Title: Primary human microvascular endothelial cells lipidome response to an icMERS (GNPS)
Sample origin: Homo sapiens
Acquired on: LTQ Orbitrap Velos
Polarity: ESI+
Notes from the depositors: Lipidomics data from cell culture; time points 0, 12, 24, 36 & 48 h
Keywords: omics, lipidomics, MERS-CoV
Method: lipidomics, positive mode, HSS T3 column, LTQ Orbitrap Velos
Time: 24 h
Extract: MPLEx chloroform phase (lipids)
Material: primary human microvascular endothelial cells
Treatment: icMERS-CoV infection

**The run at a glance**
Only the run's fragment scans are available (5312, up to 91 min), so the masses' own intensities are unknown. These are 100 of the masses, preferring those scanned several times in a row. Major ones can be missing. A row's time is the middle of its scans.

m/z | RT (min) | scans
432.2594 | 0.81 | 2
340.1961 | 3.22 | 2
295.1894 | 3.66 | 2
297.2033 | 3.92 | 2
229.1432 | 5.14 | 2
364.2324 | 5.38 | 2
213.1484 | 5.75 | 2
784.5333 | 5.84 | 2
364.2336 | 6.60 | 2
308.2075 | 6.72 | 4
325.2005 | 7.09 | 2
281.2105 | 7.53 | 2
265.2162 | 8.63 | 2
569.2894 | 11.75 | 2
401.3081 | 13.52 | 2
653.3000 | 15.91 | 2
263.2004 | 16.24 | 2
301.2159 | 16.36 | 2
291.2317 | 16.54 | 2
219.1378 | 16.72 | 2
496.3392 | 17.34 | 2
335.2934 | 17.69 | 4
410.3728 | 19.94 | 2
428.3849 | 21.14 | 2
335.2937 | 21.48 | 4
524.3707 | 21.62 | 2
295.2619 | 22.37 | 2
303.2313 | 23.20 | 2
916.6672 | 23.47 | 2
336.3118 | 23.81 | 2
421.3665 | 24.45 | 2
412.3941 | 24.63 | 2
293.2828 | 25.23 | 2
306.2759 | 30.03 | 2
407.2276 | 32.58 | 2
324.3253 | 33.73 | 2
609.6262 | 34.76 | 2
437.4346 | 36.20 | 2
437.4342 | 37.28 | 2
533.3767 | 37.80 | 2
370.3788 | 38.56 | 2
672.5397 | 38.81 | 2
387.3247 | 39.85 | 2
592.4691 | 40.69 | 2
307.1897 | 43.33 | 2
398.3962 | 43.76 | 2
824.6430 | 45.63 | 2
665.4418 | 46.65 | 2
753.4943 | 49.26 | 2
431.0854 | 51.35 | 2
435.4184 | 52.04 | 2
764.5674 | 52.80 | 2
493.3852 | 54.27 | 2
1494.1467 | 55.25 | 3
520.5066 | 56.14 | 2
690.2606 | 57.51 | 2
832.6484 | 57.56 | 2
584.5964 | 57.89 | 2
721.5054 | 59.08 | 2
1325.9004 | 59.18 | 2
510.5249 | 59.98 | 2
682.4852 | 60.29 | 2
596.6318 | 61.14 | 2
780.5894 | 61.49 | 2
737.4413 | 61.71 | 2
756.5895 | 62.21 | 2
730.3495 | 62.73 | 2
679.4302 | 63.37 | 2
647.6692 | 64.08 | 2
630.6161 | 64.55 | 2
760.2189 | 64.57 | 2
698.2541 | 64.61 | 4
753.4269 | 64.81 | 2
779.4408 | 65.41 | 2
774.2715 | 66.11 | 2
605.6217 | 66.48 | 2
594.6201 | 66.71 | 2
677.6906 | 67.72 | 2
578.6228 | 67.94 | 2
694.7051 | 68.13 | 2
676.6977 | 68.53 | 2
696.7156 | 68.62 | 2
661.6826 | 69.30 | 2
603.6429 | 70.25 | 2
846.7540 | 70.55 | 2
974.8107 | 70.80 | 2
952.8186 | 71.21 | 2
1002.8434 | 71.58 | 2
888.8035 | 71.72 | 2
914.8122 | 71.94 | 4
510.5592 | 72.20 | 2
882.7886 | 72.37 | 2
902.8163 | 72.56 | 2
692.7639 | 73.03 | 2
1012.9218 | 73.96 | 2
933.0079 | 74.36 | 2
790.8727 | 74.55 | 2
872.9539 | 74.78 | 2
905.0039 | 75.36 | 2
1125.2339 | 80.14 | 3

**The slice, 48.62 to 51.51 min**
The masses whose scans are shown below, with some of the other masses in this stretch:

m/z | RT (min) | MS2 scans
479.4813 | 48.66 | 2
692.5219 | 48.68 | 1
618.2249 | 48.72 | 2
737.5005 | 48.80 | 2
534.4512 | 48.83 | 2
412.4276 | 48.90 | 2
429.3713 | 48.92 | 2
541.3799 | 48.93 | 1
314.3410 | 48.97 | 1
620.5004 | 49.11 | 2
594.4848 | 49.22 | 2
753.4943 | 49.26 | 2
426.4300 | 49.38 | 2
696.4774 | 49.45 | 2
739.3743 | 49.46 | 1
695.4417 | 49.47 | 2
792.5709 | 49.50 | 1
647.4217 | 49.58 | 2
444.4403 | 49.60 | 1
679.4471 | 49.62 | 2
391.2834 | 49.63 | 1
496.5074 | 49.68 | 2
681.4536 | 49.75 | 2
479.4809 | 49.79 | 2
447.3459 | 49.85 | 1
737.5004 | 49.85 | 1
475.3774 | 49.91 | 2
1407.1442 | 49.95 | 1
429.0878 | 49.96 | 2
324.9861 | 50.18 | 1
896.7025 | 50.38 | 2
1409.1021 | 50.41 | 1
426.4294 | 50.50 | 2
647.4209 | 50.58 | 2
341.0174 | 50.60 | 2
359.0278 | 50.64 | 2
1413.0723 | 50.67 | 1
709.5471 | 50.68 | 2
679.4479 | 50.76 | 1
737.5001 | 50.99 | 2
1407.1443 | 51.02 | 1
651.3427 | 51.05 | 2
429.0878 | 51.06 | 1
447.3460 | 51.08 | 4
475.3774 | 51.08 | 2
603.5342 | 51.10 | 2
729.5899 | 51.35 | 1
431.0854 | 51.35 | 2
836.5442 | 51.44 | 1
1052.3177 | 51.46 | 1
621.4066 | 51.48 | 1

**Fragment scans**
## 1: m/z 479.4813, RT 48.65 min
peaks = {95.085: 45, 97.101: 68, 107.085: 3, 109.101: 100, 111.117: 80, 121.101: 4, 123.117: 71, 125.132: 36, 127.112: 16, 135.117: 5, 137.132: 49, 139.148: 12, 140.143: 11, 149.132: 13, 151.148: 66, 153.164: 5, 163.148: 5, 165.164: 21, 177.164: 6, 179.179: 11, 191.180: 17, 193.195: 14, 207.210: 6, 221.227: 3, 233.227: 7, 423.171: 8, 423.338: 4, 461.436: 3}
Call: Ion formula probably C32H63O2+. This scan alone may not settle the call.
Annotated peaks: 95.085: C7H11+; 97.101: C7H13+; 109.101: C8H13+; 111.117: C8H15+; 121.101: C9H13+; 123.117: C9H15+; 125.132: C9H17+; 127.112: C8H15O+; 135.117: C10H15+; 137.132: C10H17+; 139.148: C10H19+; 149.132: C11H17+; 151.148: C11H19+; 153.164: C11H21+; 163.148: C12H19+; 165.164: C12H21+; 177.164: C13H21+; 179.179: C13H23+; 191.180: C14H23+; 193.195: C14H25+; 207.210: C15H27+; 233.227: C17H29+

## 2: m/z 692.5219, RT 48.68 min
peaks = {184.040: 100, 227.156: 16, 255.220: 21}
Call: Likely the lipid PC 29:0 (C37H74NO8P, [M+H]+).
Annotated peaks: 184.040: C11H6NO2+

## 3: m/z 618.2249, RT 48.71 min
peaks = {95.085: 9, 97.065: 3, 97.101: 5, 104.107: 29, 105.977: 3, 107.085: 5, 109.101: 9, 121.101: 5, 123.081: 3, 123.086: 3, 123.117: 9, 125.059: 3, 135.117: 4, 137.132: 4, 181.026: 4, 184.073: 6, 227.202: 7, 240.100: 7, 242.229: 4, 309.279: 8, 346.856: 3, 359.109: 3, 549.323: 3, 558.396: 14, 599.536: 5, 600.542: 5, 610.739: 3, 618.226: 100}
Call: Low-mass fragments fit 137.132 C10H17+, 135.117 C10H15+, 123.117 C9H15+, 123.081 C8H11O+, 121.101 C9H13+, 109.101 C8H13+, 107.085 C8H11+, 104.107 C5H14NO+, 97.101 C7H13+, 97.065 C6H9O+, 95.085 C7H11+. Formula: undetermined. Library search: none.

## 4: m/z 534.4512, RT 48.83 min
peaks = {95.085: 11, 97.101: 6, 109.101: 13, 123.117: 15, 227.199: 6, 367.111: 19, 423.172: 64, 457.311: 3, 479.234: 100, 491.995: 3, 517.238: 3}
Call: Low-mass fragments fit 123.117 C9H15+, 109.101 C8H13+, 97.101 C7H13+, 95.085 C7H11+. Formula: undetermined. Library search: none.

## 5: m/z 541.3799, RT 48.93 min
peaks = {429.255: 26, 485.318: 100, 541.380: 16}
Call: Ion formula probably C34H54O3P+.
Annotated peaks: 429.255: C26H38O3P+ (C8H16 lost); 485.318: C30H46O3P+ (C4H8 lost); 541.380: C34H54O3P+ precursor

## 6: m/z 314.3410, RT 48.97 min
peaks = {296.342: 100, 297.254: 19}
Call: Ion formula probably C20H44NO+.

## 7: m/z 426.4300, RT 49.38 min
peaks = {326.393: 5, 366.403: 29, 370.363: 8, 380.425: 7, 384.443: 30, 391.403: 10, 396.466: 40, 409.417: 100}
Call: Composition C27H56NO2+; not identified further. This scan alone may not settle the call. Much of the strong signal is not assigned to this ion.

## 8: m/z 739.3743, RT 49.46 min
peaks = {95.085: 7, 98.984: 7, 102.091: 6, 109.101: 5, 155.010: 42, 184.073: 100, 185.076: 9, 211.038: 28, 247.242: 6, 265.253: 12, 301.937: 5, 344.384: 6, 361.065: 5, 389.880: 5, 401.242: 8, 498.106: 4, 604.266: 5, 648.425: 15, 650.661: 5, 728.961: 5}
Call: Low-mass fragments fit 102.091 C5H12NO+, 95.085 C7H11+. Formula: undetermined. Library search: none.

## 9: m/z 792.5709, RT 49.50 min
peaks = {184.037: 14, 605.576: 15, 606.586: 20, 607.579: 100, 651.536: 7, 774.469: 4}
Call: Likely the lipid PS 36:0 (C42H82NO10P, [M+H]+). This scan alone may not settle the call.
Annotated peaks: 184.037: C4H11NO5P+

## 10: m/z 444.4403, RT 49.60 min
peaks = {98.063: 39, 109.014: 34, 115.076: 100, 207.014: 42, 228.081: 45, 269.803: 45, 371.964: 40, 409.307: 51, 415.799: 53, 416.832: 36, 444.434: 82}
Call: Ion formula probably C27H58NO3+.

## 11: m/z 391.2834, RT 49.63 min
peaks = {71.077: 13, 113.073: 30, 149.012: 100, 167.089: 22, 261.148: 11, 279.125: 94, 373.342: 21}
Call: Ion formula probably C24H39O4+. This scan alone may not settle the call. Much of the strong signal is not assigned to this ion.

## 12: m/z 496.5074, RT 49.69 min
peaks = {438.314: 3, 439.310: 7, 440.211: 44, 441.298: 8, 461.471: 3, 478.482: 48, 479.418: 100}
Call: Ion formula probably C32H66NO2+. This scan alone may not settle the call. Much of the strong signal is not assigned to this ion.

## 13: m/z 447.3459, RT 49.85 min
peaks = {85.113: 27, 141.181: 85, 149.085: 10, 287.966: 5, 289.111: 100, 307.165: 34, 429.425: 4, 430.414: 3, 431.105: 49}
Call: Ion formula probably C28H47O4+. This scan alone may not settle the call. Much of the strong signal is not assigned to this ion.

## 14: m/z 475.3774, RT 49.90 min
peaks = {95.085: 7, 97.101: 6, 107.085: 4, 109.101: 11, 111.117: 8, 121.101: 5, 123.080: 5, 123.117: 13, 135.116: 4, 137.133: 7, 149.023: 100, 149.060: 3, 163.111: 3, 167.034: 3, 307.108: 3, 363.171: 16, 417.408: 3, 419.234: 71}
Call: C30H51O4+; most likely C30H50O4 as [M+H]+. No structure assigned.
Ranked candidates for C30H50O4 [M+H]+: Diundecyl phthalate, CCCCCCCCCCCOC(=O)c1ccccc1C(=O)OCCCCCCCCCCC, p=0.08; 2-docosoxycarbonylbenzoic acid, CCCCCCCCCCCCCCCCCCCCCCOC(=O)c1ccccc1C(=O)O, p=0.06; other, p=0.86
Annotated peaks: 95.085: C7H11+; 97.101: C7H13+; 109.101: C8H13+; 111.117: C8H15+; 121.101: C9H13+; 123.080: C8H11O+; 123.117: C9H15+; 137.133: C10H17+; 149.023: C8H5O3+

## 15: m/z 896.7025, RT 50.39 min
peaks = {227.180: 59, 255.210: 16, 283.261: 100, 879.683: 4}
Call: Ion formula probably C48H98NO13+. This scan alone may not settle the call.

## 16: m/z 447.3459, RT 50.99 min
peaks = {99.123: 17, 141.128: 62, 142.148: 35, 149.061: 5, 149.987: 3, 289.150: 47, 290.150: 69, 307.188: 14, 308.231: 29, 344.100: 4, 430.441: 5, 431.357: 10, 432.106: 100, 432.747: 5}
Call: Ion formula probably C28H47O4+. Much of the strong signal is not assigned to this ion.

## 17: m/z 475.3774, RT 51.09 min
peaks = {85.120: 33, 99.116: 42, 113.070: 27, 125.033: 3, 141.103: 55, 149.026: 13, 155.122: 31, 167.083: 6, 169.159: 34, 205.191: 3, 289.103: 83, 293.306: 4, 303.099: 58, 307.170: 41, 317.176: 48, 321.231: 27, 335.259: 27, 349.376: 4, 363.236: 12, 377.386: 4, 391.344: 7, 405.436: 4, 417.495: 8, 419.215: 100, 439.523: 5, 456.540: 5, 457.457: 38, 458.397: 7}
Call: Ion formula probably C30H51O4+. Much of the strong signal is not assigned to this ion.

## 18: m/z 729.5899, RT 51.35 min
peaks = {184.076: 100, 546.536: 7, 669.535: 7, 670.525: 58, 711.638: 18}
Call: C41H82N2O6P+; most likely C41H81N2O6P as [M+H]+. No structure assigned.
Annotated peaks: 184.076: C12H10NO+; 669.535: C38H74N2O5P+ (C3H8O lost)

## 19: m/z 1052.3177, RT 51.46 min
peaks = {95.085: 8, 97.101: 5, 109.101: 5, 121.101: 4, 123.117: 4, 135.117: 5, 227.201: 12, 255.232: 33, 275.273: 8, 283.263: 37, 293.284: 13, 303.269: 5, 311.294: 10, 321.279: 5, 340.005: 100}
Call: Low-mass fragments fit 135.117 C10H15+, 109.101 C8H13+, 95.085 C7H11+. Formula: undetermined. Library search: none.

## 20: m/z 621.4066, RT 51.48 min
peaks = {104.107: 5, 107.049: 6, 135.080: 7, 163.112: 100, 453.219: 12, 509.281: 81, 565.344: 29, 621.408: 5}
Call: Neutral losses: C4H8 to 565.344. Low-mass fragments fit 163.112 C11H15O+, 135.080 C9H11O+, 104.107 C5H14NO+. Ranked ion formulas (unconfirmed): C32H58N2NaO8+ 0.25. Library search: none.

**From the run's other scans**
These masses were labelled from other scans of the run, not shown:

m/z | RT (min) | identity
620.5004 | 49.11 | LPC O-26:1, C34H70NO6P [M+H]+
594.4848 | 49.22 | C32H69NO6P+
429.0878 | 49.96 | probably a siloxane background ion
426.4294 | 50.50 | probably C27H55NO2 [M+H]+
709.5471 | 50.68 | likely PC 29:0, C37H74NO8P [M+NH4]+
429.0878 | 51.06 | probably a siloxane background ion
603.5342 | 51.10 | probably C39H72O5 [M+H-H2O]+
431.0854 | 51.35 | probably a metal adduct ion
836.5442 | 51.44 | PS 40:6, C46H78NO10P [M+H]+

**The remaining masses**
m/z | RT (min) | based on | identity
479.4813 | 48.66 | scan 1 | tentatively C32H63O2+
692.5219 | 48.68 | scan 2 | likely PC 29:0, C37H74NO8P [M+H]+
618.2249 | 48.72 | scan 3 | not assigned
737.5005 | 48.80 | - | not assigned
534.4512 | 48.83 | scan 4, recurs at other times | not assigned (perhaps background, or a peak's tail)
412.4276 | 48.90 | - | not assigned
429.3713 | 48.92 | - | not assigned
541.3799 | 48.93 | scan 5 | tentatively C34H54O3P+
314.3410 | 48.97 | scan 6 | tentatively C20H44NO+
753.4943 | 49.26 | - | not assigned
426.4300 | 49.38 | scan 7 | probably C27H56NO2+ (the spectrum may be mixed)
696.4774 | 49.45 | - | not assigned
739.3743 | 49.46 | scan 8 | not assigned
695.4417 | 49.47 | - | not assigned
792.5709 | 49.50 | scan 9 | likely PS 36:0, C42H82NO10P [M+H]+
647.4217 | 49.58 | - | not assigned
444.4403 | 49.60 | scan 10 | tentatively C27H58NO3+
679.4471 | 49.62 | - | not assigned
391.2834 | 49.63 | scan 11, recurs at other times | tentatively C24H39O4+ (the spectrum may be mixed) (perhaps background, or a peak's tail)
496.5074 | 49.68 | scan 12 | tentatively C32H66NO2+ (the spectrum may be mixed)
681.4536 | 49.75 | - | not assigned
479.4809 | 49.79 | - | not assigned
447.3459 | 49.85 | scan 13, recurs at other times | tentatively C28H47O4+ (the spectrum may be mixed) (perhaps background, or a peak's tail)
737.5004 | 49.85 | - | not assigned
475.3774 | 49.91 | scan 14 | probably C30H50O4 [M+H]+
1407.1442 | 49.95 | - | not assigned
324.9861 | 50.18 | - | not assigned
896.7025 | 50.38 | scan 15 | tentatively C48H98NO13+
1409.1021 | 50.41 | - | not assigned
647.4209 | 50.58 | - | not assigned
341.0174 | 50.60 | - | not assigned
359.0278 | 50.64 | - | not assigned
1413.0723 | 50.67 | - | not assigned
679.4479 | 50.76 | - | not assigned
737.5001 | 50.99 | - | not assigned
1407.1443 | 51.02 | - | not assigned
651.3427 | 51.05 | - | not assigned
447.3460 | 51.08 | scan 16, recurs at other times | tentatively C28H47O4+ (the spectrum may be mixed) (perhaps background, or a peak's tail)
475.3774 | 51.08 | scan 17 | tentatively C30H51O4+ (the spectrum may be mixed)
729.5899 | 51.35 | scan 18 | probably C41H81N2O6P [M+H]+
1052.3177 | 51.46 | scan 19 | not assigned
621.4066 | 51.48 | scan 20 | not assigned